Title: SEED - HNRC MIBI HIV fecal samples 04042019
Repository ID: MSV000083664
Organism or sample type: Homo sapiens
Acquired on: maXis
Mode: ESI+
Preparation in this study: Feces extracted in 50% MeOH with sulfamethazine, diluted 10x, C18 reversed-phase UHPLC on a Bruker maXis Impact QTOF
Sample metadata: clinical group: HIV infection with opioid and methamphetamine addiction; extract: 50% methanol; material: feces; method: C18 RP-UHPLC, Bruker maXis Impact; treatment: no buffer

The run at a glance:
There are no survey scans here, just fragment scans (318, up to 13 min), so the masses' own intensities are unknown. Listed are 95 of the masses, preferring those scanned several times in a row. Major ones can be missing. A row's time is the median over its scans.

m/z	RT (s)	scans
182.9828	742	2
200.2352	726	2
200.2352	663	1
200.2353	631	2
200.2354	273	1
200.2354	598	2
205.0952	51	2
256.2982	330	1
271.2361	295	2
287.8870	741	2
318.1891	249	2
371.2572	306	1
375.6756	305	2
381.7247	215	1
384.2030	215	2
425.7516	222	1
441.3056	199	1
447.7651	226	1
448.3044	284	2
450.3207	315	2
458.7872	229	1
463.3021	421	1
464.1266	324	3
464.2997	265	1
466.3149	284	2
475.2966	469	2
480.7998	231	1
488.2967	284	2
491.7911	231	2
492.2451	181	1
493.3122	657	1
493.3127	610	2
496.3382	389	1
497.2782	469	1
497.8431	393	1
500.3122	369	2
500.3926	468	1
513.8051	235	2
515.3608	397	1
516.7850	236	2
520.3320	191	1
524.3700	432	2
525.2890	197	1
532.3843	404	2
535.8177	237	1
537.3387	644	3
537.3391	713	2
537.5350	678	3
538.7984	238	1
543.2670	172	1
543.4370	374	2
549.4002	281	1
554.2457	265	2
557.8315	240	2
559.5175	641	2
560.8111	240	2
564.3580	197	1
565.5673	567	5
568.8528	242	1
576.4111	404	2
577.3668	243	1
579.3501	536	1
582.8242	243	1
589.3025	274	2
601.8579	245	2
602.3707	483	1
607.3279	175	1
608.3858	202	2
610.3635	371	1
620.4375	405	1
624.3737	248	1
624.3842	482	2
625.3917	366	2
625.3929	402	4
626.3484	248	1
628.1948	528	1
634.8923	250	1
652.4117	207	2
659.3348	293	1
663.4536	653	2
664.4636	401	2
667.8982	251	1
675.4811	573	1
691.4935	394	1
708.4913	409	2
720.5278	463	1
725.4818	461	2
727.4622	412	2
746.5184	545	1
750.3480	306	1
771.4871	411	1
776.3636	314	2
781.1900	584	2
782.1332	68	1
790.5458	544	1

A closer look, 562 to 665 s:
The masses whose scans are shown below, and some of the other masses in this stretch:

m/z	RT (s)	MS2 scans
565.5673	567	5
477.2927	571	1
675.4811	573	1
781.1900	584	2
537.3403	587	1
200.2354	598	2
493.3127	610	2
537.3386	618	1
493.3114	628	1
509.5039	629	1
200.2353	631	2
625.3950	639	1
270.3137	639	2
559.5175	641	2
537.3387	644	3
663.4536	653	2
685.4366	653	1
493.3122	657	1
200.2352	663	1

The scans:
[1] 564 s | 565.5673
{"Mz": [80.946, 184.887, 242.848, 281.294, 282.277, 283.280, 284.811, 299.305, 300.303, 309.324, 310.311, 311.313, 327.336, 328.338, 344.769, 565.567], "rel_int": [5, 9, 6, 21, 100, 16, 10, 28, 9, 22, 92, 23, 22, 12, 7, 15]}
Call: Tentative composition C36H73N2O2+. This spectrum alone may not be enough to confirm it. Confidence 0.66.
Possible structures for C36H72N2O2 [M+H]+ (probability): 0.10 N-[2-(hexadecanoylamino)ethyl]octadecanamide, CCCCCCCCCCCCCCCCCC(=O)NCCNC(=O)CCCCCCCCCCCCCCC | 0.04 CCCCCCCCCCCCCCCC(=O)NCCN(CC)C(=O)CCCCCCCCCCCCCCC (in silico) | 0.86 something else
Annotated peaks: 281.294: C18H37N2+ | 282.277: C18H36NO+ | 309.324: C20H41N2+ | 327.336: C20H43N2O+

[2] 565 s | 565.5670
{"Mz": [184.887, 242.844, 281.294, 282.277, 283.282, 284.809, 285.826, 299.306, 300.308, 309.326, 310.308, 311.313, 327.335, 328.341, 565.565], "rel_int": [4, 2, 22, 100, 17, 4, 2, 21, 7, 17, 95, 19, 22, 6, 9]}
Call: [M+H]+ of C36H72N2O2; probably N-[2-(hexadecanoylamino)ethyl]octadecanamide, CCCCCCCCCCCCCCCCCC(=O)NCCNC(=O)CCCCCCCCCCCCCCC or a near isomer. Confidence 0.73. Class: Fatty Acyls.
Annotated peaks: 281.294: C18H37N2+ | 282.277: C18H36NO+ | 310.308: C20H40NO+ | 327.335: C20H43N2O+ | 565.565: C36H73N2O2+ precursor

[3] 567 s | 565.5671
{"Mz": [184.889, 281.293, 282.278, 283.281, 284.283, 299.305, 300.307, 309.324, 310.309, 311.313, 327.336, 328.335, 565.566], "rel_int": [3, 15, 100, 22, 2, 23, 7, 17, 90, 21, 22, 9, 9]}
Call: [M+H]+ of C36H72N2O2; probably N-[2-(hexadecanoylamino)ethyl]octadecanamide, CCCCCCCCCCCCCCCCCC(=O)NCCNC(=O)CCCCCCCCCCCCCCC or a near isomer. Confidence 0.73.
Annotated peaks: 281.293: C18H37N2+ | 282.278: C18H36NO+ | 309.324: C20H41N2+ | 310.309: C20H40NO+ | 327.336: C20H43N2O+ | 565.566: C36H73N2O2+ precursor

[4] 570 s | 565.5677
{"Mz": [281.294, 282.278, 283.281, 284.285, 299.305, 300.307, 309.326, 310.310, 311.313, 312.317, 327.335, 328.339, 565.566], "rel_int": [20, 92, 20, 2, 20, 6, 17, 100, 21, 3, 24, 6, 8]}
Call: [M+H]+ of C36H72N2O2; probably N-[2-(hexadecanoylamino)ethyl]octadecanamide, CCCCCCCCCCCCCCCCCC(=O)NCCNC(=O)CCCCCCCCCCCCCCC or a near isomer. Confidence 0.73. Class: Fatty Acyls.
Annotated peaks: 281.294: C18H37N2+ | 282.278: C18H36NO+ | 299.305: C18H39N2O+ | 309.326: C20H41N2+ | 310.310: C20H40NO+ | 327.335: C20H43N2O+ | 565.566: C36H73N2O2+ precursor

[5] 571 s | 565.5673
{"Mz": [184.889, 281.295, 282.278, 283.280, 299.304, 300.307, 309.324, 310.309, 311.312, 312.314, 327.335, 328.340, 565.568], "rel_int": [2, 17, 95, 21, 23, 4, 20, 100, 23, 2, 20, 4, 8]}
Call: [M+H]+ of C36H72N2O2; probably N-[2-(hexadecanoylamino)ethyl]octadecanamide, CCCCCCCCCCCCCCCCCC(=O)NCCNC(=O)CCCCCCCCCCCCCCC or a near isomer. Confidence 0.73.
Annotated peaks: 282.278: C18H36NO+ | 299.304: C18H39N2O+ | 309.324: C20H41N2+ | 310.309: C20H40NO+ | 327.335: C20H43N2O+

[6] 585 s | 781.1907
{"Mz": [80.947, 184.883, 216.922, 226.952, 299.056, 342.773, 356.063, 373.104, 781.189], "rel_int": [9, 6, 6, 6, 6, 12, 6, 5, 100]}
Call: Likely siloxane background ion. This scan alone may not settle the call. Confidence 0.92.

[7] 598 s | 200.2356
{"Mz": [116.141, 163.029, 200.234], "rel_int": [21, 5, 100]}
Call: Tentative composition C13H30N+. Confidence 0.58. Class: Organonitrogen compounds.
Annotated peaks: 116.141: C7H18N+ (C6H12 lost) | 200.234: C13H30N+ precursor

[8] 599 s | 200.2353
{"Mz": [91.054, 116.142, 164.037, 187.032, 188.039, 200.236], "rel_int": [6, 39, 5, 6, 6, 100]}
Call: Composition C13H30N+; not identified further. This scan alone may not settle the call. Confidence 0.91.
Annotated peaks: 116.142: C7H18N+ (C6H12 lost) | 200.236: C13H30N+ precursor

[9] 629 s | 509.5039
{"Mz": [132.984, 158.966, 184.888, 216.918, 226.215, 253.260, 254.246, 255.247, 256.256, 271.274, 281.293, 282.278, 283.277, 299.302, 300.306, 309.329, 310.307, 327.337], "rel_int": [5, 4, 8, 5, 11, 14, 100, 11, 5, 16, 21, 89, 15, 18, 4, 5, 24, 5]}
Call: Tentatively N-[2-(tetradecanoylamino)ethyl]hexadecanamide, CCCCCCCCCCCCCCCC(=O)NCCNC(=O)CCCCCCCCCCCCC or a related isomer (C32H64N2O2, [M+H]+). Confidence 0.50.
Annotated peaks: 226.215: C14H28NO+ | 253.260: C16H33N2+ | 254.246: C16H32NO+ | 271.274: C16H35N2O+ | 281.293: C18H37N2+ | 282.278: C18H36NO+ | 299.302: C18H39N2O+ | 310.307: C20H40NO+

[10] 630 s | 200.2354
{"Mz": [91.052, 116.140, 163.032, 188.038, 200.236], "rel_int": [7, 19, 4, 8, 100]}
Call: Composition C13H30N+; not identified further. This scan alone may not settle the call.

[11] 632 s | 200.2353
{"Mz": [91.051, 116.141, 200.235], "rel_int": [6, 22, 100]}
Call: Tentative composition C13H30N+. This scan alone may not settle the call.

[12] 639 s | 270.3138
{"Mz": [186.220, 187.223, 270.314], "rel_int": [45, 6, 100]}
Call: Composition C18H40N+; not identified further. Confidence 1.00. Class: Organonitrogen compounds.
Annotated peaks: 186.220: C12H28N+ (C6H12 lost) | 270.314: C18H40N+ precursor

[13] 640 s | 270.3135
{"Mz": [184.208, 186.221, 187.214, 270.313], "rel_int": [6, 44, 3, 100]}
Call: Composition C18H40N+; not identified further. This scan alone may not settle the call.

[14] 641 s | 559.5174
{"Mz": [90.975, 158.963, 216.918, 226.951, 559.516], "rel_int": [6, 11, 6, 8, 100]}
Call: Likely inorganic or metal-containing ion. Confidence 0.80.

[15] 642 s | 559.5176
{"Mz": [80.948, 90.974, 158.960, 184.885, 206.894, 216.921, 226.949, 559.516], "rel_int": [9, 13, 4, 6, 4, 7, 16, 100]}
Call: Likely inorganic or metal-containing ion. Confidence 0.80.

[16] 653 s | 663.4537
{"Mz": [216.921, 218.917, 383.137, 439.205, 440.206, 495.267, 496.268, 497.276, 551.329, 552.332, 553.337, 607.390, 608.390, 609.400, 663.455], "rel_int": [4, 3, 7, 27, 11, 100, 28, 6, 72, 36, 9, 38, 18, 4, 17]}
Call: Likely Tris(2,4-di-tert-butylphenyl)phosphate, CC(C)(C)c1ccc(OP(=O)(Oc2ccc(C(C)(C)C)cc2C(C)(C)C)Oc2ccc(C(C)(C)C)cc2C(C)(C)C)c(C(C)(C)C)c1 (C42H63O4P, [M+H]+).

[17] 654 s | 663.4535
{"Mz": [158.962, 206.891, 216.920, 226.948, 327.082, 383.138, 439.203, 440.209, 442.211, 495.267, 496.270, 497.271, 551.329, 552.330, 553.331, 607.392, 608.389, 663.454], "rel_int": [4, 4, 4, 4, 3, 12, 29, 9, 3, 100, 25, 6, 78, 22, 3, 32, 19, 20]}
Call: Composition C42H64O4P+; not identified further. This scan alone may not settle the call.

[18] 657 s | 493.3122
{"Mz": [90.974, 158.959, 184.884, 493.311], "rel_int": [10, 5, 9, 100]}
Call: Composition C26H46NaO7+; not identified further. Another ion of the same compound would help confirm this.

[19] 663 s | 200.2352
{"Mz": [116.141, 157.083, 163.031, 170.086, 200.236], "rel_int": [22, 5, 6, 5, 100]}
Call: Composition C13H30N+; not identified further. This scan alone may not settle the call. Confidence 0.96.
Annotated peaks: 116.141: C7H18N+ (C6H12 lost) | 200.236: C13H30N+ precursor

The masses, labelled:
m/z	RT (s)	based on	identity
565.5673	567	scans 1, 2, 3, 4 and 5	likely N-[2-(hexadecanoylamino)ethyl]octadecanamide or an isomer, C36H72N2O2 [M+H]+, usually a lab contaminant
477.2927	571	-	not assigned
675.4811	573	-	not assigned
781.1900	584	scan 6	probably a siloxane background ion
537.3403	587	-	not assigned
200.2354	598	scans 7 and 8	tentatively C13H30N+
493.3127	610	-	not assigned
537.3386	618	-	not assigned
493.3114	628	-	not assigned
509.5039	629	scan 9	tentatively N-[2-(tetradecanoylamino)ethyl]hexadecanamide or an isomer, C32H64N2O2 [M+H]+, usually a lab contaminant
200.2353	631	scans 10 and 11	probably C13H30N+
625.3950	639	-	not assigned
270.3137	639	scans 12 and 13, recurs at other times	C18H40N+ (perhaps background, or a peak's tail)
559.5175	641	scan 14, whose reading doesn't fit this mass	not assigned
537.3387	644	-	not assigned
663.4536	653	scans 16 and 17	likely Tris(2,4-di-tert-butylphenyl)phosphate, C42H63O4P [M+H]+, usually a lab contaminant
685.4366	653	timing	probably [M+Na]+ of the molecule that gives 663.4536 (likely Tris(2,4-di-tert-butylphenyl)phosphate), usually a lab contaminant
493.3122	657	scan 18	probably C26H46NaO7+
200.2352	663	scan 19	probably C13H30N+

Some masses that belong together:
- At 653 s, 2 masses probably come from one molecule, likely Tris(2,4-di-tert-butylphenyl)phosphate (C42H63O4P), usually a lab contaminant: 663.4536 [M+H]+ and 685.4366 [M+Na]+.